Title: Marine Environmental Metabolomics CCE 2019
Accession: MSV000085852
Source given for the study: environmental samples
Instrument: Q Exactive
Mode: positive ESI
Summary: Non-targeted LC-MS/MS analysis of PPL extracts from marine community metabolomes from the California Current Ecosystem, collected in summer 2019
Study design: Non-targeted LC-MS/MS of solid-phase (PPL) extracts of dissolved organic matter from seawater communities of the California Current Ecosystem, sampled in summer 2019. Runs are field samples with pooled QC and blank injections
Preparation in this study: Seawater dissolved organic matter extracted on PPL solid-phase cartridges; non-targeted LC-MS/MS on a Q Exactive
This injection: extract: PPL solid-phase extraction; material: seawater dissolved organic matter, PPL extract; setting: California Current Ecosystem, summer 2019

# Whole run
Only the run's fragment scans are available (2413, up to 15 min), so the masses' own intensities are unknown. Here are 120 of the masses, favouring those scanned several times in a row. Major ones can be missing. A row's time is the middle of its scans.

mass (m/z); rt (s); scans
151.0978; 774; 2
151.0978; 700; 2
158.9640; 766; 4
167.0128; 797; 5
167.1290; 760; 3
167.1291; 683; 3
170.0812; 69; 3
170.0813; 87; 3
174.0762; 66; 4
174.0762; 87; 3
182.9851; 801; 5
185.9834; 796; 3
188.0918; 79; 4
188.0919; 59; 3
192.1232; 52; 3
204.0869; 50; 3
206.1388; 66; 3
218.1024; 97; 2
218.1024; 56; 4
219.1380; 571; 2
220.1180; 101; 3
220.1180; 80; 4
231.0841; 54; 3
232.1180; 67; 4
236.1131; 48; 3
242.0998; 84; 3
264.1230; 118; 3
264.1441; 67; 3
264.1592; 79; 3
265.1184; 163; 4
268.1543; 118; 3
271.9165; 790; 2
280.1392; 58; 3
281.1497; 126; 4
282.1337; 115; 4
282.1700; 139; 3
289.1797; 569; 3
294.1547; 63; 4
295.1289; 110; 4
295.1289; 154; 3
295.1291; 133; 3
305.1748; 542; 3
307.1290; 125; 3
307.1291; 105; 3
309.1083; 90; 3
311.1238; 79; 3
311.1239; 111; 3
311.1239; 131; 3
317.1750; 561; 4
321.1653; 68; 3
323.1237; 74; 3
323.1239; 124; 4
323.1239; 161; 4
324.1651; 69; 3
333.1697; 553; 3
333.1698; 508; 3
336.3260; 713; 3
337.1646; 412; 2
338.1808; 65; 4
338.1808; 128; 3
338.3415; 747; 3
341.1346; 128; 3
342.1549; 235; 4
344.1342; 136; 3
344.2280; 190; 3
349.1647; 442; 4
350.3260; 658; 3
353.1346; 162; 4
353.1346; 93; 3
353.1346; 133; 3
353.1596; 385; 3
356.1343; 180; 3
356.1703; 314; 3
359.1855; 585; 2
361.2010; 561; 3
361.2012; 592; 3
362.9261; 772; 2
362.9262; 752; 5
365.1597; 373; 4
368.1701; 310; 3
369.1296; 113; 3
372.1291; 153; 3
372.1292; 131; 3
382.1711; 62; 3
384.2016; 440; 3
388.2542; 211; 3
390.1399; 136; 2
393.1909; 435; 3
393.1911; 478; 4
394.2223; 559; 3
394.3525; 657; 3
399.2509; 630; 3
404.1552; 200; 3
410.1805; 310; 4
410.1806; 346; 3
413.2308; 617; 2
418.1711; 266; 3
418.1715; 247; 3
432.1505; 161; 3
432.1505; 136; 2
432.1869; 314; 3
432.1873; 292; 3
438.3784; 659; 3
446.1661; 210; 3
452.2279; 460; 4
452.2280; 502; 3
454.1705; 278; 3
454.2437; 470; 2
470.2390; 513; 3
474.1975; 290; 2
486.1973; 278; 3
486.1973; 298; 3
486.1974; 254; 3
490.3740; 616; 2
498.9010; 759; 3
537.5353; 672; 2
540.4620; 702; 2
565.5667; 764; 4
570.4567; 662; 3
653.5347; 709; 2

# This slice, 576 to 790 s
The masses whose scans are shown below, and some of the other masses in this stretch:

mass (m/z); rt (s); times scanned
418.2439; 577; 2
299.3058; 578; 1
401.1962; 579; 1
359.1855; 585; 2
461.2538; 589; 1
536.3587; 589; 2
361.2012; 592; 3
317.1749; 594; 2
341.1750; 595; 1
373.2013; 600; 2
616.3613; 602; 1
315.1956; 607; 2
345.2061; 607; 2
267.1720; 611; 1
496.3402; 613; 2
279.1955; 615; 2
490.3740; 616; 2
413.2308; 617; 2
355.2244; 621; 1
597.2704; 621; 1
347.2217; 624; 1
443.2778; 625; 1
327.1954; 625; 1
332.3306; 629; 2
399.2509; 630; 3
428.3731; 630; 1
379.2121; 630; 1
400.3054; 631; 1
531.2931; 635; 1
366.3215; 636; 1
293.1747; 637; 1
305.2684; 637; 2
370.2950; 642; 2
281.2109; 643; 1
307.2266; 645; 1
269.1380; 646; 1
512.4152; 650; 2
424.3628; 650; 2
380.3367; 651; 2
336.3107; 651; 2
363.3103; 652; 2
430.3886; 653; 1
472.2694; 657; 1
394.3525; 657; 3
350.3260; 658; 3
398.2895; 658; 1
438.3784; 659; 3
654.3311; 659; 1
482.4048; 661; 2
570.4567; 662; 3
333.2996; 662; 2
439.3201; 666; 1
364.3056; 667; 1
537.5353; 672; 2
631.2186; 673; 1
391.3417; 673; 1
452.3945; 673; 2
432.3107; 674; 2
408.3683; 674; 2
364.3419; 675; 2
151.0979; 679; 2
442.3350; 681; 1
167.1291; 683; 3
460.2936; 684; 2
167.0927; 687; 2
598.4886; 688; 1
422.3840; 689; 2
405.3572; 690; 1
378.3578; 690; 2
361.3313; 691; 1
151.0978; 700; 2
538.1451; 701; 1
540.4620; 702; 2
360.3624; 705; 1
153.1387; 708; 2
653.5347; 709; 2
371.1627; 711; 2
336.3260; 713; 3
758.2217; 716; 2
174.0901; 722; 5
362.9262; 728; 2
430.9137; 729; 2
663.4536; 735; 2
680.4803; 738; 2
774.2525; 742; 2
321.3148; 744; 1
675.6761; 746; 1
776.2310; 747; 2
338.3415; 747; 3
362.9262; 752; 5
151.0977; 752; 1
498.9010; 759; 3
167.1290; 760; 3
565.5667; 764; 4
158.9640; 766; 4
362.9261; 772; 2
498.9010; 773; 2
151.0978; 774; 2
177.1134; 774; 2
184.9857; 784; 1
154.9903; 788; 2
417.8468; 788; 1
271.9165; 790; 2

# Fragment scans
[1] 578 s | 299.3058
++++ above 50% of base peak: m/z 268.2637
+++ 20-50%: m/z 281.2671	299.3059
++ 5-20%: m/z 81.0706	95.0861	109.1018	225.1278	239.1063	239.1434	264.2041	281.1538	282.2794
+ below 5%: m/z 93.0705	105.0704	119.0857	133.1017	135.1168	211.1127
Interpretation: Ion C18H39N2O+, likely [M+H]+ of C18H38N2O; structure open. Confidence 0.97.
Peak formulas, by exact mass:
  m/z 299.3059 C18H39N2O+ (precursor)
  m/z 282.2794 C18H36NO+ (loss of NH3)
  m/z 268.2637 C17H34NO+ (loss of CH5N)
  m/z 135.1168 C10H15+
  m/z 133.1017 C10H13+
  m/z 119.0857 C9H11+
  m/z 109.1018 C8H13+
  m/z 105.0704 C8H9+
  m/z 95.0861 C7H11+
  m/z 81.0706 C6H9+

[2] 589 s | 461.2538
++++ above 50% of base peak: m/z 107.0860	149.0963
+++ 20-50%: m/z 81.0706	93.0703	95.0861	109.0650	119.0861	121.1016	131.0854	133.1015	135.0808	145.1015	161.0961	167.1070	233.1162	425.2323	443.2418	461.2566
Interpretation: The ion is C26H37O7+. Confidence 1.00.
Peak formulas, by exact mass:
  m/z 461.2566 C26H37O7+ (precursor)
  m/z 425.2323 C26H33O5+ (loss of 2 H2O)
  m/z 167.1070 C10H15O2+
  m/z 161.0961 C11H13O+
  m/z 149.0963 C10H13O+
  m/z 145.1015 C11H13+
  m/z 135.0808 C9H11O+
  m/z 133.1015 C10H13+
  m/z 131.0854 C10H11+
  m/z 121.1016 C9H13+
  m/z 119.0861 C9H11+
  m/z 109.0650 C7H9O+
  m/z 107.0860 C8H11+
  m/z 95.0861 C7H11+
  m/z 93.0703 C7H9+
  m/z 81.0706 C6H9+

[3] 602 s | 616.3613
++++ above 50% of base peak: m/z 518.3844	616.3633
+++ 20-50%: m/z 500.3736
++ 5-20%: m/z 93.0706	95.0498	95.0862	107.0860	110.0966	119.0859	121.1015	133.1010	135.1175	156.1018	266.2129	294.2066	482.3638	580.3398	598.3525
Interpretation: Ion formula probably C31H55NO9P+. This ion alone may not settle the call. Confidence 0.64.
Peak formulas, by exact mass:
  m/z 616.3633 C31H55NO9P+ (precursor)
  m/z 598.3525 C31H53NO8P+ (loss of H2O)
  m/z 580.3398 C31H51NO7P+ (loss of 2 H2O)
  m/z 518.3844 C31H52NO5+ (loss of H3PO4)
  m/z 294.2066 C17H28NO3+
  m/z 266.2129 C16H28NO2+
  m/z 156.1018 C8H14NO2+
  m/z 135.1175 C10H15+
  m/z 133.1010 C10H13+
  m/z 121.1015 C9H13+
  m/z 119.0859 C9H11+
  m/z 110.0966 C7H12N+
  m/z 107.0860 C8H11+
  m/z 95.0862 C7H11+
  m/z 95.0498 C6H7O+
  m/z 93.0706 C7H9+

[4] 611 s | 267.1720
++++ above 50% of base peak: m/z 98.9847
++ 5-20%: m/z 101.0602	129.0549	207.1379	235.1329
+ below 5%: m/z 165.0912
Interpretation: Ion C12H28O4P+, likely [M+H]+ of C12H27O4P; structure open. Confidence 0.99. Likely class: Organic phosphoric acids and derivatives.
Peak formulas, by exact mass:
  m/z 98.9847 H4O4P+ (loss of C12H24)

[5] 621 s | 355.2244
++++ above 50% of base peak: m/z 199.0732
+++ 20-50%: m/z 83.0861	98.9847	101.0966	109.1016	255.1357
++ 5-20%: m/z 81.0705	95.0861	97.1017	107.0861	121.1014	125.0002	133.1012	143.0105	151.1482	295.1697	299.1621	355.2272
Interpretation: Ion C16H36O6P+, likely [M+H]+ of C16H35O6P; structure open. Confidence 0.95. Likely class: Organic phosphoric acids and derivatives.
Ranked candidates for C16H35O6P [M+H]+:
  CCCCOCCOP(=O)(OCCCC)OCCOCCCC (in silico) (22%)
  none of these (78%)
Peak formulas, by exact mass:
  m/z 355.2272 C16H36O6P+ (precursor)
  m/z 299.1621 C12H28O6P+ (loss of C4H8)
  m/z 255.1357 C10H24O5P+ (loss of C6H12O)
  m/z 199.0732 C6H16O5P+ (loss of C10H20O)
  m/z 151.1482 C11H19+
  m/z 143.0105 C2H8O5P+
  m/z 133.1012 C10H13+
  m/z 125.0002 C2H6O4P+
  m/z 121.1014 C9H13+
  m/z 109.1016 C8H13+
  m/z 107.0861 C8H11+
  m/z 101.0966 C6H13O+
  m/z 98.9847 H4O4P+
  m/z 97.1017 C7H13+
  m/z 95.0861 C7H11+
  m/z 83.0861 C6H11+
  m/z 81.0705 C6H9+

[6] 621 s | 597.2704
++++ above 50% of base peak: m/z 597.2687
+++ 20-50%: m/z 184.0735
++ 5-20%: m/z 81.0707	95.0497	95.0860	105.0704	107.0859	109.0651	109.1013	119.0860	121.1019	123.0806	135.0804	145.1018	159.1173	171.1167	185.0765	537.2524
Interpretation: Losses from the precursor: C2H4O2 to 537.2524. Small ions: 159.1173 C12H15+, 145.1018 C11H13+, 123.0806 C8H11O+, 121.1019 C9H13+, 119.0860 C9H11+, 109.1013 C8H13+, 109.0651 C7H9O+, 107.0859 C8H11+, 105.0704 C8H9+, 95.0860 C7H11+, 95.0497 C6H7O+, 81.0707 C6H9+. Formula: undetermined. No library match.

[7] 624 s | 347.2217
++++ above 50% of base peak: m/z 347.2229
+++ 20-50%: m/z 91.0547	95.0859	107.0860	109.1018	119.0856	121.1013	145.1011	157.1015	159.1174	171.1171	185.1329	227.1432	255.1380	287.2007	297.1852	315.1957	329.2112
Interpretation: The ion is C21H31O4+. Confidence 1.00.
Peak formulas, by exact mass:
  m/z 347.2229 C21H31O4+ (precursor)
  m/z 329.2112 C21H29O3+ (loss of H2O)
  m/z 315.1957 C20H27O3+ (loss of CH4O)
  m/z 297.1852 C20H25O2+
  m/z 287.2007 C19H27O2+ (loss of C2H4O2)
  m/z 227.1432 C16H19O+ (loss of C5H12O3)
  m/z 185.1329 C14H17+ (loss of C7H14O4)
  m/z 171.1171 C13H15+ (loss of C8H16O4)
  m/z 159.1174 C12H15+ (loss of C9H16O4)
  m/z 157.1015 C12H13+ (loss of C9H18O4)
  m/z 145.1011 C11H13+
  m/z 121.1013 C9H13+
  m/z 119.0856 C9H11+
  m/z 109.1018 C8H13+
  m/z 107.0860 C8H11+
  m/z 95.0859 C7H11+
  m/z 91.0547 C7H7+

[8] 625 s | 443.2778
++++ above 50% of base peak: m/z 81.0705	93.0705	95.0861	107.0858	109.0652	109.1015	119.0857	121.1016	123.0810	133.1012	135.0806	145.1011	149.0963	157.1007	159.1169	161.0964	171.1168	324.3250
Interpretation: Ion formula probably C27H39O5+. Confidence 0.89.
Peak formulas, by exact mass:
  m/z 171.1168 C13H15+
  m/z 161.0964 C11H13O+
  m/z 159.1169 C12H15+
  m/z 149.0963 C10H13O+
  m/z 145.1011 C11H13+
  m/z 135.0806 C9H11O+
  m/z 133.1012 C10H13+
  m/z 123.0810 C8H11O+
  m/z 121.1016 C9H13+
  m/z 119.0857 C9H11+
  m/z 109.1015 C8H13+
  m/z 109.0652 C7H9O+
  m/z 107.0858 C8H11+
  m/z 95.0861 C7H11+
  m/z 93.0705 C7H9+
  m/z 81.0705 C6H9+

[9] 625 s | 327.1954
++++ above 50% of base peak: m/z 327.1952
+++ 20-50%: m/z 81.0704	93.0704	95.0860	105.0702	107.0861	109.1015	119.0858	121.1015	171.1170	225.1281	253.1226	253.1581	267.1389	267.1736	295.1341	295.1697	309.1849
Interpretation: The ion is C21H27O3+. Confidence 1.00.
Peak formulas, by exact mass:
  m/z 327.1952 C21H27O3+ (precursor)
  m/z 309.1849 C21H25O2+ (loss of H2O)
  m/z 295.1697 C20H23O2+ (loss of CH4O)
  m/z 267.1389 C18H19O2+ (loss of C3H8O)
  m/z 253.1226 C17H17O2+ (loss of C4H10O)
  m/z 225.1281 C16H17O+ (loss of C5H10O2)
  m/z 171.1170 C13H15+ (loss of C8H12O3)
  m/z 121.1015 C9H13+
  m/z 119.0858 C9H11+
  m/z 109.1015 C8H13+
  m/z 107.0861 C8H11+
  m/z 105.0702 C8H9+
  m/z 95.0860 C7H11+
  m/z 93.0704 C7H9+
  m/z 81.0704 C6H9+

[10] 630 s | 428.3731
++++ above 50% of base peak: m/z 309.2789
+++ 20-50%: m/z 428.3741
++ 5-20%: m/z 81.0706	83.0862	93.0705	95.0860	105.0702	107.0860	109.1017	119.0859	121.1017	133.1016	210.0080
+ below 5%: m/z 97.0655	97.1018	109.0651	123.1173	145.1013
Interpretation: Ion formula probably C25H50NO4+. Confidence 0.81.
Peak formulas, by exact mass:
  m/z 428.3741 C25H50NO4+ (precursor)
  m/z 309.2789 C20H37O2+ (loss of C5H13NO2)
  m/z 133.1016 C10H13+
  m/z 121.1017 C9H13+
  m/z 119.0859 C9H11+
  m/z 109.1017 C8H13+
  m/z 107.0860 C8H11+
  m/z 105.0702 C8H9+
  m/z 97.1018 C7H13+
  m/z 97.0655 C6H9O+
  m/z 95.0860 C7H11+
  m/z 93.0705 C7H9+
  m/z 83.0862 C6H11+
  m/z 81.0706 C6H9+

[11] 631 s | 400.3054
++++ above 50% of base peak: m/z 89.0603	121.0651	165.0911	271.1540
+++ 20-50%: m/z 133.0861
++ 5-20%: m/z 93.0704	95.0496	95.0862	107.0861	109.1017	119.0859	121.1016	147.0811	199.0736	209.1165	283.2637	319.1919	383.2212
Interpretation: The ion is C22H42NO5+. Confidence 1.00.
Peak formulas, by exact mass:
  m/z 283.2637 C18H35O2+ (loss of C4H7NO3)
  m/z 271.1540 C14H23O5+ (loss of C8H19N)
  m/z 165.0911 C10H13O2+
  m/z 147.0811 C10H11O+
  m/z 121.1016 C9H13+
  m/z 121.0651 C8H9O+
  m/z 119.0859 C9H11+
  m/z 109.1017 C8H13+
  m/z 107.0861 C8H11+
  m/z 95.0862 C7H11+
  m/z 95.0496 C6H7O+
  m/z 93.0704 C7H9+

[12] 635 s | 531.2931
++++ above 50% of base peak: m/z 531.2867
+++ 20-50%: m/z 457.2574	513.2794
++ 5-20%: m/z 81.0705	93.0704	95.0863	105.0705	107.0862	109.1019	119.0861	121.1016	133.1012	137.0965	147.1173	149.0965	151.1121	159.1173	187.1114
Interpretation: Ion C28H44NaO8+, likely [M+Na]+ of C28H44O8; structure open. Confidence 0.91.
Peak formulas, by exact mass:
  m/z 457.2574 C25H38NaO6+ (loss of C3H6O2)
  m/z 159.1173 C12H15+
  m/z 151.1121 C10H15O+
  m/z 149.0965 C10H13O+
  m/z 147.1173 C11H15+
  m/z 137.0965 C9H13O+
  m/z 133.1012 C10H13+
  m/z 121.1016 C9H13+
  m/z 119.0861 C9H11+
  m/z 109.1019 C8H13+
  m/z 107.0862 C8H11+
  m/z 105.0705 C8H9+
  m/z 95.0863 C7H11+
  m/z 93.0704 C7H9+
  m/z 81.0705 C6H9+

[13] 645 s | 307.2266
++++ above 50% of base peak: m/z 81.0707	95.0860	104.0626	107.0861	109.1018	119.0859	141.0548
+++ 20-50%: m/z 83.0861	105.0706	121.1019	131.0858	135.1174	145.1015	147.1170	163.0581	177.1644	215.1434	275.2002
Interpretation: The ion is C19H31O3+. Confidence 1.00.
Peak formulas, by exact mass:
  m/z 177.1644 C13H21+ (loss of C6H10O3)
  m/z 147.1170 C11H15+ (loss of C8H16O3)
  m/z 145.1015 C11H13+ (loss of C8H18O3)
  m/z 141.0548 C7H9O3+ (loss of C12H22)
  m/z 135.1174 C10H15+ (loss of C9H16O3)
  m/z 131.0858 C10H11+ (loss of C9H20O3)
  m/z 121.1019 C9H13+ (loss of C10H18O3)
  m/z 119.0859 C9H11+ (loss of C10H20O3)
  m/z 109.1018 C8H13+ (loss of C11H18O3)
  m/z 107.0861 C8H11+
  m/z 105.0706 C8H9+
  m/z 104.0626 C8H8+•
  m/z 95.0860 C7H11+
  m/z 83.0861 C6H11+
  m/z 81.0707 C6H9+

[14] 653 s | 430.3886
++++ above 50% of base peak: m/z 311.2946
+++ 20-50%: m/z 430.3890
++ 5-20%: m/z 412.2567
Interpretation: The ion is C25H52NO4+. Confidence 0.93.
Ranked candidates for C25H52NO4 [M]+:
  bis(2-hydroxyethyl)-methyl-(2-octadecanoyloxyethyl)azanium, CCCCCCCCCCCCCCCCCC(=O)OCC[N+](C)(CCO)CCO (36%)
  none of these (64%)
Peak formulas, by exact mass:
  m/z 430.3890 C25H52NO4+ (precursor)
  m/z 311.2946 C20H39O2+ (loss of C5H13NO2)

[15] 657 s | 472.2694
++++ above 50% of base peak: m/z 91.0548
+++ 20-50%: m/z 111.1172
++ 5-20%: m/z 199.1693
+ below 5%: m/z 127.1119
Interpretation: The ion is C27H38NO6+. Confidence 1.00. Likely class: Benzene and substituted derivatives.
Peak formulas, by exact mass:
  m/z 199.1693 C12H23O2+
  m/z 127.1119 C8H15O+
  m/z 111.1172 C8H15+
  m/z 91.0548 C7H7+

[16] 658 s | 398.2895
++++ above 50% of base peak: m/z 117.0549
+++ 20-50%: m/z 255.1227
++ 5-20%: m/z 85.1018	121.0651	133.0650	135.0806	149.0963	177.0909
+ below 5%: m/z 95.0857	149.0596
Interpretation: Ion C22H40NO5+, likely [M+NH4]+ of C22H36O5; structure open. Confidence 0.98. Likely class: Phenol ethers.
Peak formulas, by exact mass:
  m/z 255.1227 C13H19O5+ (loss of C9H21N)
  m/z 177.0909 C11H13O2+
  m/z 149.0963 C10H13O+
  m/z 149.0596 C9H9O2+
  m/z 135.0806 C9H11O+
  m/z 133.0650 C9H9O+
  m/z 121.0651 C8H9O+
  m/z 117.0549 C5H9O3+
  m/z 85.1018 C6H13+

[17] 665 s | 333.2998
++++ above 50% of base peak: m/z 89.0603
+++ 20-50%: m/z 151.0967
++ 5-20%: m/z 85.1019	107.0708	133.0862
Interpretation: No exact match. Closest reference: Triethylene Glycol Monododecyl Ether, CCCCCCCCCCCCOCCOCCOCCO ([M+H]+ 319.2843), shifted by +14.0157 (+CH2). (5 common, 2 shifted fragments) Formula C19H40O4, [M+H]+. Suggests one more CH2 (methylated form or homolog). The formula is firmer than the structure.
Peak formulas, by exact mass:
  m/z 151.0967 C6H15O4+ (loss of C13H26)
  m/z 107.0708 C4H11O3+
  m/z 85.1019 C6H13+

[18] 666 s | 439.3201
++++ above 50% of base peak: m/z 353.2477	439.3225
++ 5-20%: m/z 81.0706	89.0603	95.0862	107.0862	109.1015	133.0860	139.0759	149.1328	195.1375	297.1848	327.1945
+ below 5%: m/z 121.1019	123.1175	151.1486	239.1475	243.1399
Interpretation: The ion is C29H43O3+. Confidence 0.97.
Peak formulas, by exact mass:
  m/z 439.3225 C29H43O3+ (precursor)
  m/z 353.2477 C24H33O2+ (loss of C5H10O)
  m/z 297.1848 C20H25O2+ (loss of C9H18O)
  m/z 151.1486 C11H19+
  m/z 149.1328 C11H17+
  m/z 139.0759 C8H11O2+
  m/z 123.1175 C9H15+
  m/z 121.1019 C9H13+
  m/z 109.1015 C8H13+
  m/z 107.0862 C8H11+
  m/z 95.0862 C7H11+
  m/z 81.0706 C6H9+

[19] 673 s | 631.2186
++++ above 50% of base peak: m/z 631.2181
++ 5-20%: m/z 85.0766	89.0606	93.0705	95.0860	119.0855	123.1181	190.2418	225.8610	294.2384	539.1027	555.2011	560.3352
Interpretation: Ion C36H31N4O7+, likely [M+H]+ of C36H30N4O7; structure open. This scan alone may not settle the call. Confidence 0.86.
Ranked candidates for C36H30N4O7 [M+H]+:
  C=CC1=C(C(=O)OC)c2cc3[nH]c(cc4nc(c5c6[nH]c(cc1n2)c(C)c6C(=O)C5C(=O)OC)C(C=CC(=O)O)=C4C)c(C)c3C=C (19%)
  C=CC1=C(C(=O)OC)c2cc3[nH]c(cc4nc(c5c6[nH]c(cc1n2)c(C)c6C(=O)C5C(=O)O)C(C=CC(=O)OC)=C4C)c(C)c3C=C (in silico) (7%)
  C=CC1=C(C)C2=CC3=NC(=C4C5=NC(=C(C)C5=C(O)C4C(=O)OC)C=c4[nH]c(c(CC(=O)O)c4C=C)=CC1=N2)C(C=CC(=O)O)=C3C (3%)
  none of these (71%)
Peak formulas, by exact mass:
  m/z 631.2181 C36H31N4O7+ (precursor)
  m/z 123.1181 C9H15+
  m/z 119.0855 C9H11+
  m/z 95.0860 C7H11+
  m/z 93.0705 C7H9+
  m/z 85.0766 C4H9N2+

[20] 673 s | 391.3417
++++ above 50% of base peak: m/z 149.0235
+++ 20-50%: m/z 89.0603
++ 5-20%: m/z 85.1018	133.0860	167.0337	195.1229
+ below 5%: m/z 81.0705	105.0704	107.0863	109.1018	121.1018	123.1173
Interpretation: The ion is C22H47O5+.

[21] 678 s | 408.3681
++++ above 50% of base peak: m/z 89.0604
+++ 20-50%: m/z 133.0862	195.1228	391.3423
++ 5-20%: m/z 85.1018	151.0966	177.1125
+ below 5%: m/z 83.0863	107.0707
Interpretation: [M+NH4]+ of C22H46O5; a weak lead is 2-[2-[2-(2-tetradecoxyethoxy)ethoxy]ethoxy]ethanol, CCCCCCCCCCCCCCOCCOCCOCCOCCO or something close to it. Confidence 0.68. Likely class: Organooxygen compounds.
Peak formulas, by exact mass:
  m/z 391.3423 C22H47O5+ (loss of NH3)
  m/z 195.1228 C8H19O5+
  m/z 151.0966 C6H15O4+
  m/z 107.0707 C4H11O3+
  m/z 85.1018 C6H13+

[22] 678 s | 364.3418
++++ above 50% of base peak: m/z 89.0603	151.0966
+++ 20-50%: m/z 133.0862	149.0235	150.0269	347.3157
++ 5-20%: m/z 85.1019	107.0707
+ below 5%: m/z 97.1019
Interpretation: Ion C20H46NO4+, likely [M+NH4]+ of C20H42O4; structure open. Confidence 0.92.
Ranked candidates for C20H42O4 [M+NH4]+:
  2-[2-(2-tetradecoxyethoxy)ethoxy]ethanol, CCCCCCCCCCCCCCOCCOCCOCCO (30%)
  none of these (70%)
Peak formulas, by exact mass:
  m/z 347.3157 C20H43O4+ (loss of NH3)
  m/z 151.0966 C6H15O4+
  m/z 107.0707 C4H11O3+
  m/z 85.1019 C6H13+

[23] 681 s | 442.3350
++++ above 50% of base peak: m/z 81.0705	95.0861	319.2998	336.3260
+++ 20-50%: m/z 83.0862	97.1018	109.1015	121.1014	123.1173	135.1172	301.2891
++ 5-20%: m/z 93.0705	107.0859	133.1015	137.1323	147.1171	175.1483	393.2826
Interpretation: Ion C25H48NO3S+; neutral C25H47NO3S, RDBE 3; structure open.
Peak formulas, by exact mass:
  m/z 393.2826 C24H41O2S+
  m/z 336.3260 C22H42NO+ (loss of C3H6O2S)
  m/z 319.2998 C22H39O+ (loss of C3H9NO2S)
  m/z 301.2891 C22H37+
  m/z 175.1483 C13H19+
  m/z 147.1171 C11H15+
  m/z 137.1323 C10H17+
  m/z 135.1172 C10H15+
  m/z 133.1015 C10H13+
  m/z 123.1173 C9H15+
  m/z 121.1014 C9H13+
  m/z 109.1015 C8H13+
  m/z 107.0859 C8H11+
  m/z 97.1018 C7H13+
  m/z 95.0861 C7H11+
  m/z 93.0705 C7H9+
  m/z 83.0862 C6H11+
  m/z 81.0705 C6H9+

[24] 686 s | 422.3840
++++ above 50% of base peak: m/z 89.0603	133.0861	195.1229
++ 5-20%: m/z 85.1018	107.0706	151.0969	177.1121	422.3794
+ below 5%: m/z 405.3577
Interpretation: [M+NH4]+ of C23H48O5; a weak lead is 2-[2-[2-(2-pentadecoxyethoxy)ethoxy]ethoxy]ethanol, CCCCCCCCCCCCCCCOCCOCCOCCOCCO or something close to it. Confidence 0.51.
Peak formulas, by exact mass:
  m/z 405.3577 C23H49O5+ (loss of NH3)
  m/z 195.1229 C8H19O5+
  m/z 151.0969 C6H15O4+
  m/z 107.0706 C4H11O3+
  m/z 85.1018 C6H13+

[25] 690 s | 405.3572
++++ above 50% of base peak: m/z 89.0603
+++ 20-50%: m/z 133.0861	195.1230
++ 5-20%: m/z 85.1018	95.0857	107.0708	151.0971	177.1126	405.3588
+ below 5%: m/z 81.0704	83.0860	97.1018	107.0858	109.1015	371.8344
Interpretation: Appears at about the same time as scan 24, and together they fit one molecule, C23H48O5, as [M+NH4]+ there and [M+H]+ here. The ion is then C23H49O5+.
Peak formulas, by exact mass:
  m/z 405.3588 C23H49O5+ (precursor)
  m/z 195.1230 C8H19O5+
  m/z 151.0971 C6H15O4+
  m/z 107.0708 C4H11O3+
  m/z 97.1018 C7H13+
  m/z 95.0857 C7H11+
  m/z 85.1018 C6H13+

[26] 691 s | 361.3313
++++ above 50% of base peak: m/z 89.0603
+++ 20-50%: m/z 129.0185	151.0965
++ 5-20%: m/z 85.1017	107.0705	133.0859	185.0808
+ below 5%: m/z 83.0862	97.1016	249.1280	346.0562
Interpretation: Ion C21H45O4+, likely [M+H]+ of C21H44O4; structure open. Confidence 0.97. Likely class: Organooxygen compounds.
Ranked candidates for C21H44O4 [M+H]+:
  2-[2-(2-pentadecoxyethoxy)ethoxy]ethanol, CCCCCCCCCCCCCCCOCCOCCOCCO (47%)
  none of these (53%)
Peak formulas, by exact mass:
  m/z 151.0965 C6H15O4+
  m/z 107.0705 C4H11O3+
  m/z 85.1017 C6H13+

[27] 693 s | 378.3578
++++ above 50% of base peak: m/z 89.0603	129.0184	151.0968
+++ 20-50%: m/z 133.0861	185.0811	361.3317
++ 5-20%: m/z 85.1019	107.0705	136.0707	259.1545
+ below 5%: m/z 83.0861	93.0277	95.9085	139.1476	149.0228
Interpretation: Elutes with scan 26, and together they fit one molecule, C21H44O4, as [M+H]+ there and [M+NH4]+ here. [M+NH4]+ of C21H44O4; a weak lead is 2-[2-(2-pentadecoxyethoxy)ethoxy]ethanol, CCCCCCCCCCCCCCCOCCOCCOCCO or something close to it. Confidence 0.63. Likely class: Organooxygen compounds.
Peak formulas, by exact mass:
  m/z 361.3317 C21H45O4+ (loss of NH3)
  m/z 151.0968 C6H15O4+
  m/z 107.0705 C4H11O3+
  m/z 85.1019 C6H13+
  m/z 83.0861 C6H11+

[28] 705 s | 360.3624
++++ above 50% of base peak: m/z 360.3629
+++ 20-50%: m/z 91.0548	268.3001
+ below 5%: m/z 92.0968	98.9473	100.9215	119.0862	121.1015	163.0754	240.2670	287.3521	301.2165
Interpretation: Cetalkonium, CCCCCCCCCCCCCCCC[N+](C)(C)Cc1ccccc1 or a close isomer (C25H46N, [M]+). Confidence 0.95. Likely class: Benzene and substituted derivatives.
Peak formulas, by exact mass:
  m/z 360.3629 C25H46N+ (precursor)
  m/z 268.3001 C18H38N+ (loss of C7H8)
  m/z 121.1015 C9H13+
  m/z 119.0862 C9H11+
  m/z 91.0548 C7H7+

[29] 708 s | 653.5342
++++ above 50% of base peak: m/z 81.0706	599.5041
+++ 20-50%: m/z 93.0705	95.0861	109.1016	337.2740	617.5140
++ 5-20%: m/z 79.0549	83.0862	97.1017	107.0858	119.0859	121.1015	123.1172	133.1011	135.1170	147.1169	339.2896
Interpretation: Ion formula probably C39H73O7+.
Peak formulas, by exact mass:
  m/z 617.5140 C39H69O5+ (loss of 2 H2O)
  m/z 599.5041 C39H67O4+ (loss of 3 H2O)
  m/z 339.2896 C21H39O3+
  m/z 337.2740 C21H37O3+
  m/z 147.1169 C11H15+
  m/z 135.1170 C10H15+
  m/z 133.1011 C10H13+
  m/z 123.1172 C9H15+
  m/z 121.1015 C9H13+
  m/z 119.0859 C9H11+
  m/z 109.1016 C8H13+
  m/z 107.0858 C8H11+
  m/z 97.1017 C7H13+
  m/z 95.0861 C7H11+
  m/z 93.0705 C7H9+
  m/z 83.0862 C6H11+
  m/z 81.0706 C6H9+
  m/z 79.0549 C6H7+

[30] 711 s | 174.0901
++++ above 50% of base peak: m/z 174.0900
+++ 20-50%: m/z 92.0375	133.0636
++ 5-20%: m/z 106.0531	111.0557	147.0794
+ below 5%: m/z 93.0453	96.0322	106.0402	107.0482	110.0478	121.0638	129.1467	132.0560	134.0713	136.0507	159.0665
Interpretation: Losses from the precursor: HCN to 147.0794. Small ions: 134.0713 C7H8N3+, 132.0560 C7H6N3+. Formula: undetermined. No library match.

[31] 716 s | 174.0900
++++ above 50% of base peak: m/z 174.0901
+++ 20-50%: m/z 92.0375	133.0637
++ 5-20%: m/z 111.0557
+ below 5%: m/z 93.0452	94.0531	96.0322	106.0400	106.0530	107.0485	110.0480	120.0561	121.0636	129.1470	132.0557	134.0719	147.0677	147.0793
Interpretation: Losses from the precursor: HCN to 147.0793. Small ions: 134.0719 C7H8N3+, 132.0557 C7H6N3+. Formula: undetermined. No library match.

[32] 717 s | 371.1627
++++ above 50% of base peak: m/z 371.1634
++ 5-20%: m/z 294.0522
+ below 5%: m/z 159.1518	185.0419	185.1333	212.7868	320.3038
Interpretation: Reads as siloxane background ion. This scan alone may not settle the call. Confidence 0.93.

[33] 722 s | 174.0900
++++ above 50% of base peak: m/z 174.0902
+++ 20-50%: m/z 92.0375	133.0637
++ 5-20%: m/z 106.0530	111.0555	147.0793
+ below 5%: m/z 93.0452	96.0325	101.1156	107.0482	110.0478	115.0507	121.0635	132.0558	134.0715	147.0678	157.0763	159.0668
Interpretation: Losses from the precursor: HCN to 147.0793. Small ions: 134.0715 C7H8N3+, 132.0558 C7H6N3+. Formula: undetermined. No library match.

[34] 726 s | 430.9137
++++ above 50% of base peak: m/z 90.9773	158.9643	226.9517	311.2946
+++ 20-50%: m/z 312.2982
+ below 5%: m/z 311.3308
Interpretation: Reads as salt cluster ion. Confidence 0.84.

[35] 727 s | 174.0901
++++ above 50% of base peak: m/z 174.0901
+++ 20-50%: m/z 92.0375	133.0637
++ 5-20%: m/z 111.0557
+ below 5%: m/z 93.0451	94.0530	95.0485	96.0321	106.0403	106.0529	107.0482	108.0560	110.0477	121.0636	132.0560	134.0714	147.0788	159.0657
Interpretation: Losses from the precursor: HCN to 147.0788. Small ions: 134.0714 C7H8N3+, 132.0560 C7H6N3+. Formula: undetermined. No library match.

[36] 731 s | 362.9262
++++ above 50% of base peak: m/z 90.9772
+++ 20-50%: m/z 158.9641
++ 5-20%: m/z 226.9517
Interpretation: Reads as salt cluster ion. Confidence 0.94.

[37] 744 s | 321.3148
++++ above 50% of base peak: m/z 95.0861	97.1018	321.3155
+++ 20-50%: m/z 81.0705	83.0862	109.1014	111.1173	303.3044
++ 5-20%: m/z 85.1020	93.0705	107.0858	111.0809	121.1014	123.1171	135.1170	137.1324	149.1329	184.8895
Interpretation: The ion is C22H41O+. Confidence 1.00. Likely class: Fatty Acyls. Possibly formed in the source.
Peak formulas, by exact mass:
  m/z 321.3155 C22H41O+ (precursor)
  m/z 149.1329 C11H17+ (loss of C11H24O)
  m/z 137.1324 C10H17+ (loss of C12H24O)
  m/z 135.1170 C10H15+ (loss of C12H26O)
  m/z 123.1171 C9H15+ (loss of C13H26O)
  m/z 121.1014 C9H13+
  m/z 111.1173 C8H15+
  m/z 111.0809 C7H11O+
  m/z 109.1014 C8H13+
  m/z 107.0858 C8H11+
  m/z 97.1018 C7H13+
  m/z 95.0861 C7H11+
  m/z 93.0705 C7H9+
  m/z 85.1020 C6H13+
  m/z 83.0862 C6H11+
  m/z 81.0705 C6H9+

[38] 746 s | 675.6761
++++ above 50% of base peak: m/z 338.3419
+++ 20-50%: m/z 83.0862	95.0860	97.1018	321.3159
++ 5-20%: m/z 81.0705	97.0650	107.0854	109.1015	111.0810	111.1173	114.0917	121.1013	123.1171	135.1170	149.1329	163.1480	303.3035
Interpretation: The ion is C44H87N2O2+. Confidence 0.99. Likely class: Fatty Acyls.
Peak formulas, by exact mass:
  m/z 338.3419 C22H44NO+
  m/z 321.3159 C22H41O+
  m/z 163.1480 C12H19+
  m/z 149.1329 C11H17+
  m/z 135.1170 C10H15+
  m/z 123.1171 C9H15+
  m/z 121.1013 C9H13+
  m/z 114.0917 C6H12NO+
  m/z 111.1173 C8H15+
  m/z 111.0810 C7H11O+
  m/z 109.1015 C8H13+
  m/z 107.0854 C8H11+
  m/z 97.1018 C7H13+
  m/z 97.0650 C6H9O+
  m/z 95.0860 C7H11+
  m/z 83.0862 C6H11+
  m/z 81.0705 C6H9+

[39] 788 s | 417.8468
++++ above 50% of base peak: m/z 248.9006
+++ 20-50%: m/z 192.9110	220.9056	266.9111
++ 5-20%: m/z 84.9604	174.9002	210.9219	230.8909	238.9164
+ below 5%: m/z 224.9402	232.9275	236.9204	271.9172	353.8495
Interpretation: Reads as inorganic or metal-containing ion. Confidence 0.80.

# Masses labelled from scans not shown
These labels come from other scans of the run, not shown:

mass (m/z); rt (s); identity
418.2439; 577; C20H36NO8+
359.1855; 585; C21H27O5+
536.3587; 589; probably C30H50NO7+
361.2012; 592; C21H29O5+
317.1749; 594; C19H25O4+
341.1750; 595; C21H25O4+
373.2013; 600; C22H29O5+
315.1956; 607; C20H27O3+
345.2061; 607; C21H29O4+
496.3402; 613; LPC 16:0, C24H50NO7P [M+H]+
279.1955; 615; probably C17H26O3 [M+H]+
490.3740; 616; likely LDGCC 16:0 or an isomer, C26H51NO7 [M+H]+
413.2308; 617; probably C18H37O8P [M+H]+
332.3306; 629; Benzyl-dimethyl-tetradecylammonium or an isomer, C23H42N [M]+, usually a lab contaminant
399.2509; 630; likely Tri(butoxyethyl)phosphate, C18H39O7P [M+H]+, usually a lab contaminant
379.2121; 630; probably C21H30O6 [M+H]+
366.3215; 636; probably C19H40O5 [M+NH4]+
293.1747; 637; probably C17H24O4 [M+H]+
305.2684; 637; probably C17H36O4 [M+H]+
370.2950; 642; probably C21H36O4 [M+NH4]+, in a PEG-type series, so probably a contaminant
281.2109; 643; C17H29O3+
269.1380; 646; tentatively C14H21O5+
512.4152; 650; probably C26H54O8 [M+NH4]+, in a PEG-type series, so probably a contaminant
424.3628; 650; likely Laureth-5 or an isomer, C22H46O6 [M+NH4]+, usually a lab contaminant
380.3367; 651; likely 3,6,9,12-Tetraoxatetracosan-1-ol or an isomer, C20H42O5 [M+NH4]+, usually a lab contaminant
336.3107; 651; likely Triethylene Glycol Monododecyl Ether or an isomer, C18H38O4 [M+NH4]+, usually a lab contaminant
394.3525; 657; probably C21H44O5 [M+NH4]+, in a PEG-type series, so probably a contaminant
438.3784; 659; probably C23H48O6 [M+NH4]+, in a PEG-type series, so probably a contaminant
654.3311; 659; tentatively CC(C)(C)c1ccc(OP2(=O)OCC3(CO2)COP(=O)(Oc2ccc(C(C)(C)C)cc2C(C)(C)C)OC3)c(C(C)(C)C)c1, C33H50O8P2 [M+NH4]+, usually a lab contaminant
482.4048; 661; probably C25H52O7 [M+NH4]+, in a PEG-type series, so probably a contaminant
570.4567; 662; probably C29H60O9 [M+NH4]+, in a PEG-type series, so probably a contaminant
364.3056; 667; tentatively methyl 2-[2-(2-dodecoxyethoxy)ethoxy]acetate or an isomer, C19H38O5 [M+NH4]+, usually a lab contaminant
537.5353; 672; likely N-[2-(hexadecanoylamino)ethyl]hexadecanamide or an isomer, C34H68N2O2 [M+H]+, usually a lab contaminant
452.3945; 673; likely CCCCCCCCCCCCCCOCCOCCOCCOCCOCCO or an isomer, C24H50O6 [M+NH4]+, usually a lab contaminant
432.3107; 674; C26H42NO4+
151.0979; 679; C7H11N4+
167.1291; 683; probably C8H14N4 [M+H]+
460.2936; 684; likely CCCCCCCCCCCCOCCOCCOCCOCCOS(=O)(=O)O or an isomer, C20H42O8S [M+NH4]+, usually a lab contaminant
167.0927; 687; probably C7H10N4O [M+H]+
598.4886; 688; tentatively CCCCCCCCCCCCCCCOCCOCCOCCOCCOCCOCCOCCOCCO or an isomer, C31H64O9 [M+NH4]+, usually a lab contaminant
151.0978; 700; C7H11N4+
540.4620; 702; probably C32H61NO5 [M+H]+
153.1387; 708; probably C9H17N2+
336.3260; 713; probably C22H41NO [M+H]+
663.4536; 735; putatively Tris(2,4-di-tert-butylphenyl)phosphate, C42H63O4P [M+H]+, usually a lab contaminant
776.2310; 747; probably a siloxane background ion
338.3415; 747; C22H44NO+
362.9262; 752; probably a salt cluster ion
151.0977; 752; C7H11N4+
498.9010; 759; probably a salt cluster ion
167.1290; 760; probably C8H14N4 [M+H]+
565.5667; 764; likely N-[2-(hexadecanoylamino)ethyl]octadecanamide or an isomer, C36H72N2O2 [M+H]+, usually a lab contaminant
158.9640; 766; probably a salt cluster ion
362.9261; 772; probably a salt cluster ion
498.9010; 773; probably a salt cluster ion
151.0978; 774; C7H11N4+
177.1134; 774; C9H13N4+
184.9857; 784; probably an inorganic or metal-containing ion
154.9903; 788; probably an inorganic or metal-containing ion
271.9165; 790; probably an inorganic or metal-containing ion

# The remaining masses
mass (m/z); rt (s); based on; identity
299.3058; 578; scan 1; probably C18H38N2O [M+H]+
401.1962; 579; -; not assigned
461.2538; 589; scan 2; C26H37O7+
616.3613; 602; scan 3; tentatively C31H55NO9P+
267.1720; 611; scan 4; probably C12H27O4P [M+H]+
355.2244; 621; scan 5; probably C16H35O6P [M+H]+
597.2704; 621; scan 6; not assigned
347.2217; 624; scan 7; C21H31O4+
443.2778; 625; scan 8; tentatively C27H39O5+
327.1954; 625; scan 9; C21H27O3+
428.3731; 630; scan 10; tentatively C25H50NO4+
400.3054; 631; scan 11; C22H42NO5+
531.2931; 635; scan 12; probably C28H44O8 [M+Na]+
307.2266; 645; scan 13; C19H31O3+
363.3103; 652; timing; probably [M+H]+ of the molecule that gives 380.3367 (likely 3,6,9,12-Tetraoxatetracosan-1-ol or an isomer), usually a lab contaminant
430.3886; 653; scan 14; C25H52NO4+
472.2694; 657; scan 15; C27H38NO6+
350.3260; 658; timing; probably [M+NH4]+ of the molecule that gives 333.2996 (C19H40O4)
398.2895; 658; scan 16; probably C22H36O5 [M+NH4]+
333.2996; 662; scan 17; probably C19H40O4 [M+H]+
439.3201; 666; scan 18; C29H43O3+
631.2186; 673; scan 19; probably C36H30N4O7 [M+H]+
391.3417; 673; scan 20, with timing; probably [M+H]+ of the molecule that gives 408.3683 (C22H46O5), usually a lab contaminant
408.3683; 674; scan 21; tentatively 2-[2-[2-(2-tetradecoxyethoxy)ethoxy]ethoxy]ethanol or an isomer, C22H46O5 [M+NH4]+, usually a lab contaminant
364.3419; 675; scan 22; probably C20H42O4 [M+NH4]+, in a PEG-type series, so probably a contaminant
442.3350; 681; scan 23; C25H48NO3S+
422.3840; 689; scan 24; tentatively 2-[2-[2-(2-pentadecoxyethoxy)ethoxy]ethoxy]ethanol or an isomer, C23H48O5 [M+NH4]+, usually a lab contaminant
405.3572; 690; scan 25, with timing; probably [M+H]+ of the molecule that gives 422.3840 (C23H48O5), usually a lab contaminant
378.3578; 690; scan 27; tentatively 2-[2-(2-pentadecoxyethoxy)ethoxy]ethanol or an isomer, C21H44O4 [M+NH4]+, usually a lab contaminant
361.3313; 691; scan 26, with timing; probably [M+H]+ of the molecule that gives 378.3578 (tentatively 2-[2-(2-pentadecoxyethoxy)ethoxy]ethanol or an isomer), usually a lab contaminant
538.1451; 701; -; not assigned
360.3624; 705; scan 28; Cetalkonium or an isomer, C25H46N [M]+, usually a lab contaminant
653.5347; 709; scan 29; tentatively C39H73O7+
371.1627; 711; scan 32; probably a siloxane background ion
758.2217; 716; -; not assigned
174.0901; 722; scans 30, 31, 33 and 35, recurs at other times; not assigned (perhaps background, or a peak's tail)
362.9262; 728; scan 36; probably a salt cluster ion
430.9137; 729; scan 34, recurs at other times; probably a salt cluster ion (perhaps background, or a peak's tail)
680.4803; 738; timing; probably [M+NH4]+ of the molecule that gives 663.4536 (putatively Tris(2,4-di-tert-butylphenyl)phosphate), usually a lab contaminant
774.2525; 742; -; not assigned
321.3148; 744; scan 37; C22H41O+
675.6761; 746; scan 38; C44H87N2O2+
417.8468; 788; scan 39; probably an inorganic or metal-containing ion

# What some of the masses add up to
- At 651 s, 2 masses probably come from one molecule, likely 3,6,9,12-Tetraoxatetracosan-1-ol or an isomer (C20H42O5), usually a lab contaminant: 380.3367 [M+NH4]+ and 363.3103 [M+H]+.
- At 662 s, 2 masses probably come from one molecule, C19H40O4: 333.2996 [M+H]+ and 350.3260 [M+NH4]+.
- At 674 s, 2 masses probably come from one molecule, tentatively 2-[2-[2-(2-tetradecoxyethoxy)ethoxy]ethoxy]ethanol or an isomer (C22H46O5), usually a lab contaminant: 408.3683 [M+NH4]+ and 391.3417 [M+H]+.
- At 689 s, 2 masses probably come from one molecule, tentatively 2-[2-[2-(2-pentadecoxyethoxy)ethoxy]ethoxy]ethanol or an isomer (C23H48O5), usually a lab contaminant: 422.3840 [M+NH4]+ and 405.3572 [M+H]+.
- At 690 s, 2 masses probably come from one molecule, tentatively 2-[2-(2-pentadecoxyethoxy)ethoxy]ethanol or an isomer (C21H44O4), usually a lab contaminant: 378.3578 [M+NH4]+ and 361.3313 [M+H]+.
- At 735 s, 2 masses probably come from one molecule, putatively Tris(2,4-di-tert-butylphenyl)phosphate (C42H63O4P), usually a lab contaminant: 663.4536 [M+H]+ and 680.4803 [M+NH4]+.